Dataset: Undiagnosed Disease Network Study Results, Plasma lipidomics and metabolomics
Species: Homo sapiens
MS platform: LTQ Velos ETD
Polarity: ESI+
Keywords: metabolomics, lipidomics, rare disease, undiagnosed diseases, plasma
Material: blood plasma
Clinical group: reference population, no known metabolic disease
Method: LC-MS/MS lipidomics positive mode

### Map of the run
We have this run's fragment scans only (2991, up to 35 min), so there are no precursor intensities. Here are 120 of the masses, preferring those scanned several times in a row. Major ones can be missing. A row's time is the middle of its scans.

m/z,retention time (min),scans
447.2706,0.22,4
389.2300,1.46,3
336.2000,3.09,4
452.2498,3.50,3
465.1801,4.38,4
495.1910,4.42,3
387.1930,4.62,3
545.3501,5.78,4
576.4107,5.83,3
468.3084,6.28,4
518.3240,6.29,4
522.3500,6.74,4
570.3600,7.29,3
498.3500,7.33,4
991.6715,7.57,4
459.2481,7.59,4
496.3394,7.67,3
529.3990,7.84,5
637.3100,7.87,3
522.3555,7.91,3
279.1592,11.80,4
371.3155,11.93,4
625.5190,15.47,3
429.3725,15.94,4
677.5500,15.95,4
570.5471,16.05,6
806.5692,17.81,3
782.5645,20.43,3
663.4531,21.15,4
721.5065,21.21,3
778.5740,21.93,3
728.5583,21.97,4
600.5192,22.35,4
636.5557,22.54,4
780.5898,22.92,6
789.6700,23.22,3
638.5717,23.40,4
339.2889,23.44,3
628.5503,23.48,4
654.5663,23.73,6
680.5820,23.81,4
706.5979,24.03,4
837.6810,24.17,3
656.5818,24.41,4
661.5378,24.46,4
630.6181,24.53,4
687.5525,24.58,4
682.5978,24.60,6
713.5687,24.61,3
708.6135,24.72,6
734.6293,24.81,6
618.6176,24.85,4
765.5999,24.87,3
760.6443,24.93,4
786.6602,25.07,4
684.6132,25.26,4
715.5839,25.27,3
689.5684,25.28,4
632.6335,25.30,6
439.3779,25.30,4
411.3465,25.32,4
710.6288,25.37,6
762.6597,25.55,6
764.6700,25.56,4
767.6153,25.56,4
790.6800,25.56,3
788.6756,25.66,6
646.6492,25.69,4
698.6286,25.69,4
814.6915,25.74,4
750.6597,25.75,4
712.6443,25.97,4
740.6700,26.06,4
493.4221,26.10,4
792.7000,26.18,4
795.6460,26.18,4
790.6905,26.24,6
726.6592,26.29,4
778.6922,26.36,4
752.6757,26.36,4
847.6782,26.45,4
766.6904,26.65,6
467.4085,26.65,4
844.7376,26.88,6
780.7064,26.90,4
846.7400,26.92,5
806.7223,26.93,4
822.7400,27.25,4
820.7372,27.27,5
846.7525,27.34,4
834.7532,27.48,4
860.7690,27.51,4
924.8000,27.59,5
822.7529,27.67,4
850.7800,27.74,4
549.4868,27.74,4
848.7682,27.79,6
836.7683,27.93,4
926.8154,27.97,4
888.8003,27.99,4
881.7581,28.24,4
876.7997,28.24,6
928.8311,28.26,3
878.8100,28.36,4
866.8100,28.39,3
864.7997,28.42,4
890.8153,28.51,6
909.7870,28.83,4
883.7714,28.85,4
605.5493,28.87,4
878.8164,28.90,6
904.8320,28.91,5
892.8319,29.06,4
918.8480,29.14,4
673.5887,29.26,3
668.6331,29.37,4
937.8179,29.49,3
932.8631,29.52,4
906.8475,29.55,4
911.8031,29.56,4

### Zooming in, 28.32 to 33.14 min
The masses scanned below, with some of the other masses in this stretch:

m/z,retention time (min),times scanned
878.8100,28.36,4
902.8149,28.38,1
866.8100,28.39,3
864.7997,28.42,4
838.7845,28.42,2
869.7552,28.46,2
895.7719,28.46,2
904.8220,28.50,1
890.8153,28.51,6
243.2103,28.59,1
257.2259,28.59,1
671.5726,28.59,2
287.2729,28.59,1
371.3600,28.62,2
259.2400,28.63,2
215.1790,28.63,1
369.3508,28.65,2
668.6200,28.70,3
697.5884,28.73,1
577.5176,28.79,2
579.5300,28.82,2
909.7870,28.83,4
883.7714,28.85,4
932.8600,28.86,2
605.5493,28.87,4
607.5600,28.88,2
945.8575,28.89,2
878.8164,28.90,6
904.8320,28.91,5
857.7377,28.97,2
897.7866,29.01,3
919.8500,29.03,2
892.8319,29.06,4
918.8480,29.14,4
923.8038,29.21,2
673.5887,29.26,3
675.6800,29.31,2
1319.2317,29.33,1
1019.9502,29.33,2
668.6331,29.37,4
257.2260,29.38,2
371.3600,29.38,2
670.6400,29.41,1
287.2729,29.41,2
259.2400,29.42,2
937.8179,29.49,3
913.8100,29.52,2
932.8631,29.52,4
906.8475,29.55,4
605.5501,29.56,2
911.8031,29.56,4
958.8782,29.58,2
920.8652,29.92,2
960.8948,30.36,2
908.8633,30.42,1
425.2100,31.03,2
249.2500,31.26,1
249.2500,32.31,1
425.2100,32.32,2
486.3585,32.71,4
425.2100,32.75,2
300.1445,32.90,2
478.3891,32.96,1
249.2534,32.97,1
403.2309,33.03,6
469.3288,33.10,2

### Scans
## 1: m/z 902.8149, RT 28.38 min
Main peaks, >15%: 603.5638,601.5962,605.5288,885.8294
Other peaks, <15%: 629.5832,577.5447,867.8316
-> Composition C57H108NO6+; not identified further. This scan alone may not settle the call.

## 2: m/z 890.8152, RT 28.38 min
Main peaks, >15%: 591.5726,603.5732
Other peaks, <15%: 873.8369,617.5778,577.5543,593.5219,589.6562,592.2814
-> Best ion formula, uncertain: C56H108NO6+.
Annotated peaks:
  m/z 603.5732 C40H75O3+
  m/z 591.5726 C39H75O3+

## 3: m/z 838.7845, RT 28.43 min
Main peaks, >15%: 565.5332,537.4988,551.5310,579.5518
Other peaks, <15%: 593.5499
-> Composition C52H104NO6+; not identified further.

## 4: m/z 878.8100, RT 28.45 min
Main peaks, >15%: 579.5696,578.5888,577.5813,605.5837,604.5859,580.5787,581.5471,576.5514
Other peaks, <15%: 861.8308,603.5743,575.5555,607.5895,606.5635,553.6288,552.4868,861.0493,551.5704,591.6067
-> Best ion formula, uncertain: C55H106NO6+. What was isolated is the M+2 isotope of that ion. Estimated probability 0.80.

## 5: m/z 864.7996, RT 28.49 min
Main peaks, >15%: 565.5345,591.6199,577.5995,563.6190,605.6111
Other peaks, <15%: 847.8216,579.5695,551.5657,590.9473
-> Composition C54H106NO6+; not identified further. This scan alone may not settle the call.

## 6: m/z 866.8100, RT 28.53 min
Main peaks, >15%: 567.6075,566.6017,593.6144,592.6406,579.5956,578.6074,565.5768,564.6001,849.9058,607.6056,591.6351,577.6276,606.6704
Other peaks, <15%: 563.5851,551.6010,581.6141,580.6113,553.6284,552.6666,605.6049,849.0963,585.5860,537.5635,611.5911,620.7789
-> Best ion formula, uncertain: C54H106NO6+. What was isolated is the M+2 isotope of that ion. Estimated probability 0.59.

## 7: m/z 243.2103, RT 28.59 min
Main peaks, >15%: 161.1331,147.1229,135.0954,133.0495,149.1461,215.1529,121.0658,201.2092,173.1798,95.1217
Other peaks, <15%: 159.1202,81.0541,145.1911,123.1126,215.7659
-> Composition C18H27+; not identified further. This scan alone may not settle the call. Some main peaks are unassigned, so the spectrum may be mixed.

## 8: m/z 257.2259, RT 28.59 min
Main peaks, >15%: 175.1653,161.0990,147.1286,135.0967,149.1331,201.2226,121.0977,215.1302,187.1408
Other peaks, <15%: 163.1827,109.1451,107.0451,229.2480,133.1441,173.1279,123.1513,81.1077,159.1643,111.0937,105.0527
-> Composition C19H29+; not identified further. This scan alone may not settle the call. Some main peaks are unassigned, so the spectrum may be mixed.

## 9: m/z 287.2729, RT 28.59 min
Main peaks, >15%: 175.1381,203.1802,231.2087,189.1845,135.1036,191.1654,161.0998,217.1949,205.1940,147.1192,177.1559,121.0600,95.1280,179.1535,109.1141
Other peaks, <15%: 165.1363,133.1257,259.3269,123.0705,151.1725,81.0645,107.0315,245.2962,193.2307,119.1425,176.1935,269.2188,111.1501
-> Composition C21H35+; not identified further. This scan alone may not settle the call. Some main peaks are unassigned, so the spectrum may be mixed.

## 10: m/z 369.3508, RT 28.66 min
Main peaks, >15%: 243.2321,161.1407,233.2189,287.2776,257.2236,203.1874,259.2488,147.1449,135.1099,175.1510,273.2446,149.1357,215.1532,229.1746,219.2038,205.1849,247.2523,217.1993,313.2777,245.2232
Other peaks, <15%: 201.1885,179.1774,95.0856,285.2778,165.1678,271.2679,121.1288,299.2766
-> Best ion formula, uncertain: C27H45+. This scan alone may not settle the call. Some main peaks are unassigned, so the spectrum may be mixed.

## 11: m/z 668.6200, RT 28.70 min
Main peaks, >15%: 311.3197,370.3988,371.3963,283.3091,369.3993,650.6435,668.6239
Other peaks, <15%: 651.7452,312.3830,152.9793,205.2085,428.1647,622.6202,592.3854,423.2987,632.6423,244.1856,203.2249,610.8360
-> Best ion formula, uncertain: C41H82NO5+. This scan alone may not settle the call.

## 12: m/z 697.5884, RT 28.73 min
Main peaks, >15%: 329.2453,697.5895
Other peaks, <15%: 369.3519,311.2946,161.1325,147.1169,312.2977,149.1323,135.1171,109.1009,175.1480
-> C47H78NaO2+; most likely C47H78O2 as [M+Na]+. No structure assigned. Estimated probability 0.95. Class: Steroids and steroid derivatives.
Annotated peaks:
  m/z 697.5895 C47H78NaO2+ (precursor)
  m/z 369.3519 C27H45+
  m/z 329.2453 C20H34NaO2+
  m/z 311.2946 C20H39O2+
  m/z 161.1325 C12H17+
  m/z 147.1169 C11H15+

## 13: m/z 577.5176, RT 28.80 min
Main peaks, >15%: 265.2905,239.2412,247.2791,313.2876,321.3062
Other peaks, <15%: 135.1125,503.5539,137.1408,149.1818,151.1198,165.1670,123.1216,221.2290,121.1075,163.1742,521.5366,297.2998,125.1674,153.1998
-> Best ion formula, uncertain: C37H69O4+.

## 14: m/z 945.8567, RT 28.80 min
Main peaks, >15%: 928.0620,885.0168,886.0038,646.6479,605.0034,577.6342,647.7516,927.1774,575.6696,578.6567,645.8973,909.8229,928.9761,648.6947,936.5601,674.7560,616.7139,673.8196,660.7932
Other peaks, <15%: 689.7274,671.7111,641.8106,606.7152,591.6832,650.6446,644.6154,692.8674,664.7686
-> Best ion formula, uncertain: C59H113N2O6+. This ion alone may not settle the call.

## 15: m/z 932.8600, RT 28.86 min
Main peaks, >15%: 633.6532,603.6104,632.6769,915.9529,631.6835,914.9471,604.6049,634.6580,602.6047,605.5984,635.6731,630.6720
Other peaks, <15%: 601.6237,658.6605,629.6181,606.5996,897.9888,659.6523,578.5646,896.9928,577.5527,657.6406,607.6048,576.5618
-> Best ion formula, uncertain: C59H114NO6+. This scan alone may not settle the call.

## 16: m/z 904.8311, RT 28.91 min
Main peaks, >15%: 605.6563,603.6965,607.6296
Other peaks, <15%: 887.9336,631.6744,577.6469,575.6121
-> Best ion formula, uncertain: C57H110NO6+. This scan alone may not settle the call.

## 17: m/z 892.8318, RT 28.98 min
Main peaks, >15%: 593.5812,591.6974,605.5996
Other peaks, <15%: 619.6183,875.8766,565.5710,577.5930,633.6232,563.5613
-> Best ion formula, uncertain: C56H110NO6+. This scan alone may not settle the call.

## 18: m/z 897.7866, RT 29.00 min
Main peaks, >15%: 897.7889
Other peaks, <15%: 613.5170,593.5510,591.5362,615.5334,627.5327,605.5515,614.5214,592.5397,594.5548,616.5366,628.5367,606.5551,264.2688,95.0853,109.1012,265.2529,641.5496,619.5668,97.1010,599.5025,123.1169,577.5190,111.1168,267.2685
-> C56H106NaO6+; most likely C56H106O6 as [M+Na]+. No structure assigned. Estimated probability 0.82. Class: Glycerolipids.
Annotated peaks:
  m/z 897.7889 C56H106NaO6+ (precursor)
  m/z 641.5496 C40H74NaO4+
  m/z 627.5327 C39H72NaO4+
  m/z 619.5668 C40H75O4+
  m/z 613.5170 C38H70NaO4+
  m/z 605.5515 C39H73O4+
  m/z 599.5025 C37H68NaO4+
  m/z 593.5510 C38H73O4+
  m/z 591.5362 C38H71O4+
  m/z 267.2685 C18H35O+
  m/z 265.2529 C18H33O+
  m/z 123.1169 C9H15+
  m/z 111.1168 C8H15+
  m/z 109.1012 C8H13+
  m/z 97.1010 C7H13+
  m/z 95.0853 C7H11+

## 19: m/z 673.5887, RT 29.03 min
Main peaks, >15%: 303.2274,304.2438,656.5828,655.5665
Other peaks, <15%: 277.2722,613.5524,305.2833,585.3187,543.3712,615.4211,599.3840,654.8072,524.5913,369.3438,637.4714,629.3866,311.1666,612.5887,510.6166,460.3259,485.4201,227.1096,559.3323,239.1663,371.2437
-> Composition C45H78NaO2+; not identified further. This scan alone may not settle the call.

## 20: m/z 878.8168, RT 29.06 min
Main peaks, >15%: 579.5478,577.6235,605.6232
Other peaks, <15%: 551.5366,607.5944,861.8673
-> Best ion formula, uncertain: C55H108NO6+.

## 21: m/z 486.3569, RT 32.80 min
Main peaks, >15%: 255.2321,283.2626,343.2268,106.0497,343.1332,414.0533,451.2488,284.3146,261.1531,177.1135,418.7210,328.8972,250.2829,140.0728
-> Best ion formula, uncertain: C30H48NO4+.

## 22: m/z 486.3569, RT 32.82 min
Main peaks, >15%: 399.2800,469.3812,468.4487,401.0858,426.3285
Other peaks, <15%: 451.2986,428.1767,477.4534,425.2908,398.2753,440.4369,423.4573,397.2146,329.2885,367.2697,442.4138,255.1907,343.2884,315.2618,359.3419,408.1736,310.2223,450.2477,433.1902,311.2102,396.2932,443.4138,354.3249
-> Best ion formula, uncertain: C30H48NO4+. This scan alone may not settle the call.

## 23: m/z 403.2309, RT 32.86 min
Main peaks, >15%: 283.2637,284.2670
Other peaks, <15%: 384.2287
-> Best ion formula, uncertain: C20H35O8+. This scan alone may not settle the call. Estimated probability 0.61.

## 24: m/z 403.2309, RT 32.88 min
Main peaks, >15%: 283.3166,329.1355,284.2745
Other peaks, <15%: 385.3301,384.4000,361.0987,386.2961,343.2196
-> Best ion formula, uncertain: C20H35O8+. This scan alone may not settle the call. Some main peaks are unassigned, so the spectrum may be mixed.

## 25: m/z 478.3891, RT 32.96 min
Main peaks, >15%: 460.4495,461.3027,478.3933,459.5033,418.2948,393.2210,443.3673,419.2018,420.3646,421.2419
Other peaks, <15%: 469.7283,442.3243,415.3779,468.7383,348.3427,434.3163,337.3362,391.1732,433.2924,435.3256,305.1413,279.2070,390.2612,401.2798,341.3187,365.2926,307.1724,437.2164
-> Best ion formula, uncertain: C29H52NO4+. This scan alone may not settle the call. Some main peaks are unassigned, so the spectrum may be mixed.

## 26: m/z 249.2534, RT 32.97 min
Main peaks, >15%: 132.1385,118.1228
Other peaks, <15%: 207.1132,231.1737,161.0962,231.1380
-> Fragments with one fitting formula: 132.1385 C7H18NO+, 118.1228 C6H16NO+. No confident formula. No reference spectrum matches.

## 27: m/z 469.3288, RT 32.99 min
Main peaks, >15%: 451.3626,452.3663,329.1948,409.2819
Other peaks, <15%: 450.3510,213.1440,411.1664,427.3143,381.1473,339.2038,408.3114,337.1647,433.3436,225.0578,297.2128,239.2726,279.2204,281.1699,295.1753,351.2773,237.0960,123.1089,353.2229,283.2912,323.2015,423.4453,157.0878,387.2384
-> Best ion formula, uncertain: C30H45O4+. The call may need more than this one scan.

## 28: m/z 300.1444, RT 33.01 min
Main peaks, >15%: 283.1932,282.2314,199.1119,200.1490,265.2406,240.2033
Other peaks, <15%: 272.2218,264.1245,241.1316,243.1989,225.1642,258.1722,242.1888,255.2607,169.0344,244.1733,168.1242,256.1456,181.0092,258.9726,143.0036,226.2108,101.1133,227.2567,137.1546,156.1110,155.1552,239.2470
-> Precursor loses 2 H2O to 264.1245. Fragments with one fitting formula: 168.1242 C7H14N5+. No confident formula. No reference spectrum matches.

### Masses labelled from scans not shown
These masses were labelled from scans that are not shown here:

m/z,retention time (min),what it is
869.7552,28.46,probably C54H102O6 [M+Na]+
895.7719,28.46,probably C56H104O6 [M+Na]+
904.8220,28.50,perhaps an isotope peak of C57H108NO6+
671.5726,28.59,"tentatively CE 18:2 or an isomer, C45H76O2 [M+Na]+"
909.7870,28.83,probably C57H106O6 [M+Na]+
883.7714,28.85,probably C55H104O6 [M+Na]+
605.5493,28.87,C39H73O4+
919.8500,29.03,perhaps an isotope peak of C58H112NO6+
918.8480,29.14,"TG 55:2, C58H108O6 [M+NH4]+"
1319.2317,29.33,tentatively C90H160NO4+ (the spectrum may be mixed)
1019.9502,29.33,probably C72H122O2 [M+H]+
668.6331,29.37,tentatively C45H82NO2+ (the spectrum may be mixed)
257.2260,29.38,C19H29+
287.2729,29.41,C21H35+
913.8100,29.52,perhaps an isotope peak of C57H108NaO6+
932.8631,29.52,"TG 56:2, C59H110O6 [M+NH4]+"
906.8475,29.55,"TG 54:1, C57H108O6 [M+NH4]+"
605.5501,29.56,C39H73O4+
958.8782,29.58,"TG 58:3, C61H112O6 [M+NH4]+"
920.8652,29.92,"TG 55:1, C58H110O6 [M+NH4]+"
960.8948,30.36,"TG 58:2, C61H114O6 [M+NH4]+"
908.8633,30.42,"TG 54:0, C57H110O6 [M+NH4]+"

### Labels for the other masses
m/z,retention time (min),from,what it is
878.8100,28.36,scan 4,perhaps an isotope peak of C55H106NO6+
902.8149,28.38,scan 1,probably C57H108NO6+
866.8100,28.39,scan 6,perhaps an isotope peak of C54H106NO6+
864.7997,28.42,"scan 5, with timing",probably [M+NH4]+ of the molecule that gives 869.7552 (C54H102O6)
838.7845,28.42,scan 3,probably C52H104NO6+
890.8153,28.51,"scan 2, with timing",probably [M+NH4]+ of the molecule that gives 895.7719 (C56H104O6)
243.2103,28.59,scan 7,probably C18H27+ (the spectrum may be mixed)
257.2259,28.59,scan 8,probably C19H29+ (the spectrum may be mixed)
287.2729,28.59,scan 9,probably C21H35+ (the spectrum may be mixed)
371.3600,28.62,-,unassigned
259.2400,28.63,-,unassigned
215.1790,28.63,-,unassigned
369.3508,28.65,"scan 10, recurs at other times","tentatively C27H45+ (the spectrum may be mixed) (perhaps background, or a peak's tail)"
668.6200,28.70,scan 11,tentatively C41H82NO5+
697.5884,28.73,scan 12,probably C47H78O2 [M+Na]+
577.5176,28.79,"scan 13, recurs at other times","tentatively C37H69O4+ (perhaps background, or a peak's tail)"
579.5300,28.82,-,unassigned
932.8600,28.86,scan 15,tentatively C59H114NO6+
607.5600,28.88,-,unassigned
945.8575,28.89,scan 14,tentatively C59H113N2O6+
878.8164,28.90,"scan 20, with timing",probably [M+NH4]+ of the molecule that gives 883.7714 (C55H104O6)
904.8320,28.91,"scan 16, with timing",probably [M+NH4]+ of the molecule that gives 909.7870 (C57H106O6)
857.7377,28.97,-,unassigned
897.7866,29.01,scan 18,probably C56H106O6 [M+Na]+
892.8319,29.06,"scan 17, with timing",probably [M+NH4]+ of the molecule that gives 897.7866 (C56H106O6)
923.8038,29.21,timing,probably [M+Na]+ of the molecule that gives 918.8480 (TG 55:2)
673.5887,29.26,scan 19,probably C45H78NaO2+
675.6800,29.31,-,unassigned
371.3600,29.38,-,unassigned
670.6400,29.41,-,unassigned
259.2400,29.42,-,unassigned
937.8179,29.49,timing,probably [M+Na]+ of the molecule that gives 932.8631 (TG 56:2)
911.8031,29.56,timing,probably [M+Na]+ of the molecule that gives 906.8475 (TG 54:1)
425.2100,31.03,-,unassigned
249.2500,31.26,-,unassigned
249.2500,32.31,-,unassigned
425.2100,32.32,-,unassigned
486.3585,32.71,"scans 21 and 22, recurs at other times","tentatively C30H48NO4+ (perhaps background, or a peak's tail)"
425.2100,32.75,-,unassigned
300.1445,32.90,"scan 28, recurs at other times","unassigned (perhaps background, or a peak's tail)"
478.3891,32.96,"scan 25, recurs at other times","tentatively C29H52NO4+ (the spectrum may be mixed) (perhaps background, or a peak's tail)"
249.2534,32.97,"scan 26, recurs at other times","unassigned (perhaps background, or a peak's tail)"
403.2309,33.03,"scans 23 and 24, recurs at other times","tentatively C20H35O8+ (perhaps background, or a peak's tail)"
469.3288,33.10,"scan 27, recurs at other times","tentatively C30H45O4+ (perhaps background, or a peak's tail)"

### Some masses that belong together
- At 28.46 min, 2 masses probably come from one molecule, C54H102O6: 869.7552 [M+Na]+ and 864.7997 [M+NH4]+.
- At 28.46 min, 2 masses probably come from one molecule, C56H104O6: 895.7719 [M+Na]+ and 890.8153 [M+NH4]+.
- At 28.83 min, 2 masses probably come from one molecule, C57H106O6: 909.7870 [M+Na]+ and 904.8320 [M+NH4]+.
- At 28.85 min, 2 masses probably come from one molecule, C55H104O6: 883.7714 [M+Na]+ and 878.8164 [M+NH4]+.
- At 29.01 min, 2 masses probably come from one molecule, C56H106O6: 897.7866 [M+Na]+ and 892.8319 [M+NH4]+.
- At 29.14 min, 2 masses probably come from one molecule, TG 55:2 (C58H108O6): 918.8480 [M+NH4]+ and 923.8038 [M+Na]+.
- At 29.52 min, 2 masses probably come from one molecule, TG 56:2 (C59H110O6): 932.8631 [M+NH4]+ and 937.8179 [M+Na]+.
- At 29.55 min, 2 masses probably come from one molecule, TG 54:1 (C57H108O6): 906.8475 [M+NH4]+ and 911.8031 [M+Na]+.